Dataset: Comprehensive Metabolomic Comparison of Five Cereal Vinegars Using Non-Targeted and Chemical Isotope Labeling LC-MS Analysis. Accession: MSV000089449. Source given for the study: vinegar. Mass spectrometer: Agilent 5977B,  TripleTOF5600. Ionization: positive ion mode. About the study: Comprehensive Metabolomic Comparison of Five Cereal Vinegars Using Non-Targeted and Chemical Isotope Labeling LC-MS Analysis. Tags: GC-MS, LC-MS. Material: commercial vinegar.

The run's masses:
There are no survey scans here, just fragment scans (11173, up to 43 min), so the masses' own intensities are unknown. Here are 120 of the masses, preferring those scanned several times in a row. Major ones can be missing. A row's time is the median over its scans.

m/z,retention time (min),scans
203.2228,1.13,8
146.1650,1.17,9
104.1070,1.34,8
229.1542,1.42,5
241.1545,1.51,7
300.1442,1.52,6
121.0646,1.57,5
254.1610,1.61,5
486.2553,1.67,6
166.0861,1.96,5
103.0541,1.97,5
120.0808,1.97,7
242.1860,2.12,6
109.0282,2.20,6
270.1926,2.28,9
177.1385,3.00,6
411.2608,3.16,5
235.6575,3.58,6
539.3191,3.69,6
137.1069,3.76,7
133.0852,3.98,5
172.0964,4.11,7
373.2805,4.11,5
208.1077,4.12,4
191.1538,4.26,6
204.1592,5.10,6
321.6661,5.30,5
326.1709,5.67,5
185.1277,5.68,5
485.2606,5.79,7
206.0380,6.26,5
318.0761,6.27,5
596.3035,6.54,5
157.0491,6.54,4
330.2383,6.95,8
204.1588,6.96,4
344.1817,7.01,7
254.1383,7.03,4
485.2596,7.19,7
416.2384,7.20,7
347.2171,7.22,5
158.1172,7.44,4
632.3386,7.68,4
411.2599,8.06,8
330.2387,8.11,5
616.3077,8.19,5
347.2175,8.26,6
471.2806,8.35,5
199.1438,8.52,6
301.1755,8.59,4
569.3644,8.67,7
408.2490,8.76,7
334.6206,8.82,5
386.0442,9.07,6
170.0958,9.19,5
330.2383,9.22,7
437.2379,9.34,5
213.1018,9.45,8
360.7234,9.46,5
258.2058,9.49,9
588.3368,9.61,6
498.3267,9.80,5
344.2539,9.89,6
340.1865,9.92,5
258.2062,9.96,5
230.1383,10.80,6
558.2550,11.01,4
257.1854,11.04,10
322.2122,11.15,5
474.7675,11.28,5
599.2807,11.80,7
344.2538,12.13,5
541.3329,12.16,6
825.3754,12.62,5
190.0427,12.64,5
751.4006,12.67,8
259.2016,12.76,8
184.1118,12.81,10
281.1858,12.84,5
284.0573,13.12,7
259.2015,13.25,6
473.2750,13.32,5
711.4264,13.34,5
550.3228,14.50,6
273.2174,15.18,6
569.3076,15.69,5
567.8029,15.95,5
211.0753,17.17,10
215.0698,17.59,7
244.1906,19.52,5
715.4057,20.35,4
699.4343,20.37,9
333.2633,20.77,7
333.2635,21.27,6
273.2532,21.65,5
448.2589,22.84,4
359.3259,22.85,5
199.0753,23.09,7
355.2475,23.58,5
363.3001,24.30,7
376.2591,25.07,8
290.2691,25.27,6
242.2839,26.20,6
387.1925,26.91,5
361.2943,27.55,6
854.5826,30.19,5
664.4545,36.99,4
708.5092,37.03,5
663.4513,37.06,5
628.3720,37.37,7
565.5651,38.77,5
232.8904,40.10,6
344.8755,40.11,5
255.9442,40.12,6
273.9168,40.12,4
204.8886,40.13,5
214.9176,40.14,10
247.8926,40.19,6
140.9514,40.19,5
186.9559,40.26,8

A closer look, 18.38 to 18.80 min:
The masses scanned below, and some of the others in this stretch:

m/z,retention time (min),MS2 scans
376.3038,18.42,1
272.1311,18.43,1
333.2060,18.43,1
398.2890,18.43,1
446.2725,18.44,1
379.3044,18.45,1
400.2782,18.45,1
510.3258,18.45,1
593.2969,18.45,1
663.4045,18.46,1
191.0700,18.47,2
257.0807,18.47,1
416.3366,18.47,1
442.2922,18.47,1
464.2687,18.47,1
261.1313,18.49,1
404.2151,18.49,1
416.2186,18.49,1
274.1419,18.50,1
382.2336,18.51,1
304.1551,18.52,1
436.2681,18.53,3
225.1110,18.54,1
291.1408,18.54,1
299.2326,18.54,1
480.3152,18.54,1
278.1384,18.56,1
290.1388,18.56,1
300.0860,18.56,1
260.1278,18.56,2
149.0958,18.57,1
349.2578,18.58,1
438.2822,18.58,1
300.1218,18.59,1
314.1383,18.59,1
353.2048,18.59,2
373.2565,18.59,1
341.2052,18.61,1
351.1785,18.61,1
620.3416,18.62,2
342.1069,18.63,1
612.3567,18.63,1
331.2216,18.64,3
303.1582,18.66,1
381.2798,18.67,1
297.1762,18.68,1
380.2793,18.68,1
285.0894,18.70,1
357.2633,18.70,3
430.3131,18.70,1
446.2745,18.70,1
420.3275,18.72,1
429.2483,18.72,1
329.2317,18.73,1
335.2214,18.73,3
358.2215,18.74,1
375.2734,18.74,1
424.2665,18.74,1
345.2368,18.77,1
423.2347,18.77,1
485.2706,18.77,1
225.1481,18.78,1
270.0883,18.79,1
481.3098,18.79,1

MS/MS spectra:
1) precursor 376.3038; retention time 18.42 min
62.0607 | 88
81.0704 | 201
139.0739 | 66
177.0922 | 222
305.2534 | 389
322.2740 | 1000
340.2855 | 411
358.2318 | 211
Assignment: Tentative composition C20H42NO5+.
Peak formulas, by exact mass: 62.0607 C2H8NO+; 81.0704 C6H9+; 177.0922 C11H13O2+; 322.2740 C20H36NO2+ (loss of 3 H2O); 340.2855 C20H38NO3+ (loss of 2 H2O)
Chance of each structure: N-acetyl-3,5,11,18-tetrahydroxyoctadecyl-2-amine, CC(=O)NC(C)C(O)CC(O)CCCCCC(O)CCCCCCCO as [M+H]+, p=22%; 13,14-dihydro Prostaglandin F1-alpha, CCCCCC(O)CCC1C(O)CC(O)C1CCCCCCC(=O)O as [M+NH4]+, p=13%; none of these, p=65%

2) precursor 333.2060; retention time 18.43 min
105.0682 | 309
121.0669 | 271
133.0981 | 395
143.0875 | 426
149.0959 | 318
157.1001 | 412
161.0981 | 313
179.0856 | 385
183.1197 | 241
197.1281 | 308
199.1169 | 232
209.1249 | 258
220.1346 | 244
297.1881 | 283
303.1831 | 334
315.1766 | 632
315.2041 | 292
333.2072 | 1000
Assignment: Tentative composition C20H29O4+. Some main peaks are unassigned, so the spectrum may be mixed.

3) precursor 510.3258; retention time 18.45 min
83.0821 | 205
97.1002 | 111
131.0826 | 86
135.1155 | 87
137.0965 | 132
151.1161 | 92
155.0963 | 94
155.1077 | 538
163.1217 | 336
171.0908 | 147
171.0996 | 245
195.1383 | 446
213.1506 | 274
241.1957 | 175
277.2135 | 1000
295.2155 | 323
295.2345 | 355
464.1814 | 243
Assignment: Tentative composition C24H48NO10+.

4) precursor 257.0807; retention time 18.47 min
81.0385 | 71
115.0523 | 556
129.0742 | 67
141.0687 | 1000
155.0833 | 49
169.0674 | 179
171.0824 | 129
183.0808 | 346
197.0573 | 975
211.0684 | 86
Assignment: Losses from the precursor: C2H2O3 to 183.0808, C3H2O3 to 171.0824. No formula scored well. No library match.

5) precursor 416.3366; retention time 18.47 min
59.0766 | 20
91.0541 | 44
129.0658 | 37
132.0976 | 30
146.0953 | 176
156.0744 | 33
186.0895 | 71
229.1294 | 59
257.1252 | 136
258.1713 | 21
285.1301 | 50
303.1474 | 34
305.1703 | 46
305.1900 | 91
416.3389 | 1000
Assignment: By mass alone: 129.0658 C5H9N2O2+, 91.0541 C7H7+. Commonly read as 91.0541 (benzyl or tropylium), though other structures fit. No formula scored well. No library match.

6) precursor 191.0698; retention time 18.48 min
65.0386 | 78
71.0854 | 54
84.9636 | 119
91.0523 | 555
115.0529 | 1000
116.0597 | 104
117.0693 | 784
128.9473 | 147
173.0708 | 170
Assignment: Tentative composition C11H11O3+. The call may need more than this one scan.

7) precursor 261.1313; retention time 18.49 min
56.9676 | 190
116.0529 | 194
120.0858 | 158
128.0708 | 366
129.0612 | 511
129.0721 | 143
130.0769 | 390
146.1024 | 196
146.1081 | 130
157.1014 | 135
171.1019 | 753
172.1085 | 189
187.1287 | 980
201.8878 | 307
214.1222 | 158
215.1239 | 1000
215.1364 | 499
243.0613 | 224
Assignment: Tentative composition C15H18NO3+. The selected precursor is its M+1 isotope peak.

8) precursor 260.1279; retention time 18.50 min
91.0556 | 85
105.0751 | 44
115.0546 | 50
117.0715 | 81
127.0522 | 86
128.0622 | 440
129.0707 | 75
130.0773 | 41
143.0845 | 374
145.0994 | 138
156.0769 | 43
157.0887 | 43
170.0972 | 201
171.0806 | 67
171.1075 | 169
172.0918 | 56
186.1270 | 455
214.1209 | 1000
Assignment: Likely formula C15H17NO3 ([M+H]+, ion C15H18NO3+).
Peak formulas, by exact mass: 115.0546 C9H7+; 128.0622 C10H8+•; 129.0707 C10H9+; 143.0845 C11H11+; 170.0972 C12H12N+ (loss of C3H6O3); 171.0806 C12H11O+ (loss of C3H7NO2); 186.1270 C13H16N+ (loss of C2H2O3)

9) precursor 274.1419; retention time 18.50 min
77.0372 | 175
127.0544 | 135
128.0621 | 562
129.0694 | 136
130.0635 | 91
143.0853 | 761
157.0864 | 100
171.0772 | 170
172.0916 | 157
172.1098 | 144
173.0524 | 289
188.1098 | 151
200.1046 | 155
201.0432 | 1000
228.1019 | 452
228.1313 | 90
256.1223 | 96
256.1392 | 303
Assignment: Losses from the precursor: C2H6O to 228.1019. By mass alone: 143.0853 C11H11+, 127.0544 C10H7+. Formula candidates: C16H20NO3+, score 0.46. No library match.

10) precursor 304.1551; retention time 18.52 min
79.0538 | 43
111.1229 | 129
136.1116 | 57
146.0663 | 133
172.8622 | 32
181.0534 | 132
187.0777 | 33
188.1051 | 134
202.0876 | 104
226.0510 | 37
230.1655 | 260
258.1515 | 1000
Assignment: Losses from the precursor: CH2O2 to 258.1515. Formula candidates: C14H26NO4S+, score 0.11. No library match.

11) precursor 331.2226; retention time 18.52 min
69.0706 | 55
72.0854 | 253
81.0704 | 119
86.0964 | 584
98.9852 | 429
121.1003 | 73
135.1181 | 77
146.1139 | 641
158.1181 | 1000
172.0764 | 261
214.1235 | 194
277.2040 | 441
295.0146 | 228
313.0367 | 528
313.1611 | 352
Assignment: By mass alone: 135.1181 C10H15+, 86.0964 C5H12N+, 81.0704 C6H9+, 69.0706 C5H9+. Commonly read as 86.0964 (leucine or isoleucine immonium), though other structures fit. No formula scored well. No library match.

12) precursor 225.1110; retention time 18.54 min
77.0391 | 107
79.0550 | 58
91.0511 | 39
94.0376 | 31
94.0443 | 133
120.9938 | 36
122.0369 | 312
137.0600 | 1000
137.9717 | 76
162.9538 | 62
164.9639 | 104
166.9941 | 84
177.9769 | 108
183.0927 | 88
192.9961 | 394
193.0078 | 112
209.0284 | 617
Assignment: Tentative composition C12H17O4+. The call may need more than this one scan. Some main peaks are unassigned, so the spectrum may be mixed.

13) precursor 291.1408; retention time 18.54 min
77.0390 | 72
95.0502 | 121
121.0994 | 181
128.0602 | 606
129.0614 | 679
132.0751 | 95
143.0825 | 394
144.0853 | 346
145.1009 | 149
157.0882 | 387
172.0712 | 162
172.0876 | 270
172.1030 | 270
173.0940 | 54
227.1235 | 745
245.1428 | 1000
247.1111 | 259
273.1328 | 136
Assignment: Tentative composition C16H20NO4+. The selected precursor is its M+1 isotope peak.

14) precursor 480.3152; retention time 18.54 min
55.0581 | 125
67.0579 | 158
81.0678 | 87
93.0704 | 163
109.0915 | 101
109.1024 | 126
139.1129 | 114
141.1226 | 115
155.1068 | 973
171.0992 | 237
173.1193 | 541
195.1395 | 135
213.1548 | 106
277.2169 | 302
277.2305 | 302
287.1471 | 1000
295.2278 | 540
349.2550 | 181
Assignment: Composition C23H46NO9+; not identified further.

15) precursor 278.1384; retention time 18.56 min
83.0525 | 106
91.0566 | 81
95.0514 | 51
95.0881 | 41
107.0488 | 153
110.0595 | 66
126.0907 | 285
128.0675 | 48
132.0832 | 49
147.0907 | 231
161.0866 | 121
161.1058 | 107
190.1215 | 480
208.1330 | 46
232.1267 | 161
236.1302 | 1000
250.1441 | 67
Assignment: Tentative composition C15H20NO4+.
Peak formulas, by exact mass: 107.0488 C7H7O+; 110.0595 C6H8NO+; 126.0907 C7H12NO+; 190.1215 C12H16NO+ (loss of C3H4O3); 208.1330 C12H18NO2+ (loss of C3H2O2); 236.1302 C13H18NO3+ (loss of C2H2O); 250.1441 C14H20NO3+ (loss of CO)

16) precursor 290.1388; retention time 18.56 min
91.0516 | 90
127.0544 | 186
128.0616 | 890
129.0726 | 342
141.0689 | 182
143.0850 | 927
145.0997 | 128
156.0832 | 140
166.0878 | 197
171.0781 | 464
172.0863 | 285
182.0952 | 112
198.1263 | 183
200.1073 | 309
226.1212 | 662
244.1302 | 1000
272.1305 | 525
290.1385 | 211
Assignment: Likely formula C16H19NO4 ([M+H]+, ion C16H20NO4+).
Peak formulas, by exact mass: 127.0544 C10H7+; 128.0616 C10H8+•; 141.0689 C11H9+; 143.0850 C11H11+; 182.0952 C10H14O3+•; 200.1073 C13H14NO+ (loss of C3H6O3); 226.1212 C12H18O4+•; 272.1305 C16H18NO3+ (loss of H2O); 290.1385 precursor

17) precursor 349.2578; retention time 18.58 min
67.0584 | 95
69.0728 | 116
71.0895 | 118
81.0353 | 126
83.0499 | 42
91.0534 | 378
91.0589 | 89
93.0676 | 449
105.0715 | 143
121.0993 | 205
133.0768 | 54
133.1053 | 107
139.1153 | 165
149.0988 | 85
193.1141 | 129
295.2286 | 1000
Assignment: Tentative composition C18H37O6+.

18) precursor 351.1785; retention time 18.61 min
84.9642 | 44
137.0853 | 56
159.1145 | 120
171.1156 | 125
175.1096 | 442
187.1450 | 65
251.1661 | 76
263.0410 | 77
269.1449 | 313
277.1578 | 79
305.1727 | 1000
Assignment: Losses from the precursor: CH2O2 to 305.1727, C6H12O6 to 171.1156. No formula scored well. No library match.

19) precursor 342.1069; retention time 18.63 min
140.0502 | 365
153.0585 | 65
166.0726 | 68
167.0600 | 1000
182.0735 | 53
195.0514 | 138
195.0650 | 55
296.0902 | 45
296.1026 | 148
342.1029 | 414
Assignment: Likely formula C17H15N3O5 ([M+H]+, ion C17H16N3O5+). Class: Carboxylic acids and derivatives.
Peak formulas, by exact mass: 140.0502 C10H6N+; 167.0600 C11H7N2+; 195.0650 C10H11O4+; 296.1026 C16H14N3O3+ (loss of CH2O2)
Chance of each structure for C17H15N3O5 [M+H]+: O=C(O)CCC(NC(=O)c1nccc2c1[nH]c1ccccc12)C(=O)O (in silico), p=10%; O=C(O)CCC(NC(=O)c1cc2c(cn1)[nH]c1ccccc12)C(=O)O (in silico), p=9%; none of these, p=81%

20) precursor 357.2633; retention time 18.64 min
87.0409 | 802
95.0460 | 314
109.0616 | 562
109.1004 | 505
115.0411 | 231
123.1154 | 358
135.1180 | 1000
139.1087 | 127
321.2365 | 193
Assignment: Tentative composition C20H37O5+.

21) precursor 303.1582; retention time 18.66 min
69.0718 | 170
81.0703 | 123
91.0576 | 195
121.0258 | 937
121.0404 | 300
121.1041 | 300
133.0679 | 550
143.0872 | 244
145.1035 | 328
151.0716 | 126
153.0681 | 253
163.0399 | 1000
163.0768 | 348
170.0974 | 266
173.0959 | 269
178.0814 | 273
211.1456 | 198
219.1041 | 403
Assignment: Tentative composition C18H23O4+. Some main peaks are unassigned, so the spectrum may be mixed.

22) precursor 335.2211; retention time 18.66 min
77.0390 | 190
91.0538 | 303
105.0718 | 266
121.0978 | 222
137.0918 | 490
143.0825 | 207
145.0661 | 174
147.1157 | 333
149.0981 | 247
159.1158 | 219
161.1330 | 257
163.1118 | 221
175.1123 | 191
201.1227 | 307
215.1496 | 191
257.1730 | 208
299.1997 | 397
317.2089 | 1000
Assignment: Likely formula C20H30O4 ([M+H]+, ion C20H31O4+).

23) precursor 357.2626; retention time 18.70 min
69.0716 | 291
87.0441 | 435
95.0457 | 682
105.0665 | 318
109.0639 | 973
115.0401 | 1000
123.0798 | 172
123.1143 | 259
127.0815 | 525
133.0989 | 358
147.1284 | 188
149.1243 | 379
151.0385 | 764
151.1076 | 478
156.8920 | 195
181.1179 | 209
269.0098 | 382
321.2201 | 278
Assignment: Tentative composition C20H37O5+.

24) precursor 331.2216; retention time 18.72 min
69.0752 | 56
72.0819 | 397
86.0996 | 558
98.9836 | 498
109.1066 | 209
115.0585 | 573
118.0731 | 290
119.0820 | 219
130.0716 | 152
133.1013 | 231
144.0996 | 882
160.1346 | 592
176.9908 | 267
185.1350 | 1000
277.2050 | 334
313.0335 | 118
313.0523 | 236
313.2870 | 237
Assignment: By mass alone: 160.1346 C8H18NO2+, 133.1013 C10H13+, 72.0819 C4H10N+. No formula scored well. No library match.

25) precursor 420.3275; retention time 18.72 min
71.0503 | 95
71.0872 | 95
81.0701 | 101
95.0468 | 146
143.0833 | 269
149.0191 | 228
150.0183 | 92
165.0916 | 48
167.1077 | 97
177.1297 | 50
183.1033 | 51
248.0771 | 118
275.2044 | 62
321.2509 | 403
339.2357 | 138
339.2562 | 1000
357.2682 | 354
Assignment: By mass alone: 81.0701 C6H9+, 71.0503 C4H7O+. No formula scored well. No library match.

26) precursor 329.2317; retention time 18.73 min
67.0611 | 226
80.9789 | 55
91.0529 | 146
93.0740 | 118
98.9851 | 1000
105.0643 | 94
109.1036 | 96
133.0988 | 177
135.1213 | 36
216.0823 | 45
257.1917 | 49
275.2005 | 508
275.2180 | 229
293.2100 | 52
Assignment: Tentative composition C18H33O5+. The call may need more than this one scan. Some main peaks are unassigned, so the spectrum may be mixed.

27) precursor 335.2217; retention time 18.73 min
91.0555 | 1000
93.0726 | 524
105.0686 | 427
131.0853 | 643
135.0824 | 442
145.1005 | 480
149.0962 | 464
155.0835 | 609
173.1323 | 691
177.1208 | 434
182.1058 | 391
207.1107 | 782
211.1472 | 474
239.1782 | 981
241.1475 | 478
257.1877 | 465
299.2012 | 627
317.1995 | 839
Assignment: Losses from the precursor: 2 H2O to 299.2012. By mass alone: 173.1323 C13H17+, 131.0853 C10H11+, 91.0555 C7H7+. Commonly read as 91.0555 (benzyl or tropylium), though other structures fit. No formula scored well. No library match.

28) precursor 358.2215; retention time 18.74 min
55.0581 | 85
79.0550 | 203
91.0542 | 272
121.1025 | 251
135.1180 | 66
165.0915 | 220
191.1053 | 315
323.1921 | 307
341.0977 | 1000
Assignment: By mass alone: 135.1180 C10H15+, 121.1025 C9H13+, 91.0542 C7H7+, 79.0550 C6H7+. Commonly read as 91.0542 (benzyl or tropylium), though other structures fit. No formula scored well. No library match.

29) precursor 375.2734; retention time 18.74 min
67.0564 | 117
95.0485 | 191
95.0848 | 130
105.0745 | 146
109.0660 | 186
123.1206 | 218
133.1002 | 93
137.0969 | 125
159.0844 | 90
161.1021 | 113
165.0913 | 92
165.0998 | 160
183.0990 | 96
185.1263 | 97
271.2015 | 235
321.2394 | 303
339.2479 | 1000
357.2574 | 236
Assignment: Tentative composition C20H39O6+.

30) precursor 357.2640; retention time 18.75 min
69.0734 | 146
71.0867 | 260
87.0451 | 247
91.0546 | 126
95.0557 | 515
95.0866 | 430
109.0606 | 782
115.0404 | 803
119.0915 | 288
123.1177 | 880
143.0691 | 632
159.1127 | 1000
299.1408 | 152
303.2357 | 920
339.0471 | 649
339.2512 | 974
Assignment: By mass alone: 123.1177 C9H15+, 95.0866 C7H11+, 91.0546 C7H7+, 87.0451 C4H7O2+, 71.0867 C5H11+. No formula scored well. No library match.

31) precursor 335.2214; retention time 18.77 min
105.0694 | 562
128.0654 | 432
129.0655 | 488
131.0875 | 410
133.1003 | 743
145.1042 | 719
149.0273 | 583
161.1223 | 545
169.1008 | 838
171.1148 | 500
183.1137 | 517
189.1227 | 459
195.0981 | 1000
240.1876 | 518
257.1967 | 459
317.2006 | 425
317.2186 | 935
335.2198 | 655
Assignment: Composition C20H31O4+; not identified further. Some main peaks are unassigned, so the spectrum may be mixed.

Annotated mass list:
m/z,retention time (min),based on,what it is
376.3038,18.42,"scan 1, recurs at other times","tentatively C20H42NO5+ (perhaps background, or a peak's tail)"
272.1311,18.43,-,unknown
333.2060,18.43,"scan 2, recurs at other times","tentatively C20H29O4+ (the spectrum may be mixed) (perhaps background, or a peak's tail)"
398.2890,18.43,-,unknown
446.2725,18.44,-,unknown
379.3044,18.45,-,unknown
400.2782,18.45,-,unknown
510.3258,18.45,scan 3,tentatively C24H48NO10+
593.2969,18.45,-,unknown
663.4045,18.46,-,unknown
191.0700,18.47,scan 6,tentatively C11H11O3+
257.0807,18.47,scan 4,unknown
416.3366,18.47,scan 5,unknown
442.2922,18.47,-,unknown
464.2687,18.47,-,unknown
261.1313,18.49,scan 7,perhaps an isotope peak of C15H18NO3+
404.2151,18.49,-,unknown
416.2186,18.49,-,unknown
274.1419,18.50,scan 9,unknown
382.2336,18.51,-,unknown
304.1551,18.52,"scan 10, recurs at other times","unknown (perhaps background, or a peak's tail)"
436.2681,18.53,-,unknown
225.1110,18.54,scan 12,tentatively C12H17O4+ (the spectrum may be mixed)
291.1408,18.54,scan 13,perhaps an isotope peak of C16H20NO4+
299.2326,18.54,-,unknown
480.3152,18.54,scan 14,probably C23H46NO9+
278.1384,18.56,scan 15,tentatively C15H20NO4+
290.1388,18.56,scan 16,probably C16H19NO4 [M+H]+
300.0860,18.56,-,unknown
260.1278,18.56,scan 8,probably C15H17NO3 [M+H]+
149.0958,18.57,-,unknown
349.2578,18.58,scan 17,tentatively C18H37O6+
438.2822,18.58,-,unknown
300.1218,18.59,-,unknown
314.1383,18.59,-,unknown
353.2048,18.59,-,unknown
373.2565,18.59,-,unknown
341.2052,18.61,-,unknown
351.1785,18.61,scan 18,unknown
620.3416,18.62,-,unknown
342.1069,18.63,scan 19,probably C17H15N3O5 [M+H]+
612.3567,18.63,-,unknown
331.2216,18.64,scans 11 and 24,unknown
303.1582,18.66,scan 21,tentatively C18H23O4+ (the spectrum may be mixed)
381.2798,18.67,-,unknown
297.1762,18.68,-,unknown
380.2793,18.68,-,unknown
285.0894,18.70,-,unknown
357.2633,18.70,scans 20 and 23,tentatively C20H37O5+
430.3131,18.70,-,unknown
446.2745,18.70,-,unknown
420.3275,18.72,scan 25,unknown
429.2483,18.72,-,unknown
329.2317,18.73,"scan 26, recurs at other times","tentatively C18H33O5+ (the spectrum may be mixed) (perhaps background, or a peak's tail)"
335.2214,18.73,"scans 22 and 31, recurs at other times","probably C20H30O4 [M+H]+ (perhaps background, or a peak's tail)"
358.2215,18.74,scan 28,unknown
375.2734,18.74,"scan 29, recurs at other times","tentatively C20H39O6+ (perhaps background, or a peak's tail)"
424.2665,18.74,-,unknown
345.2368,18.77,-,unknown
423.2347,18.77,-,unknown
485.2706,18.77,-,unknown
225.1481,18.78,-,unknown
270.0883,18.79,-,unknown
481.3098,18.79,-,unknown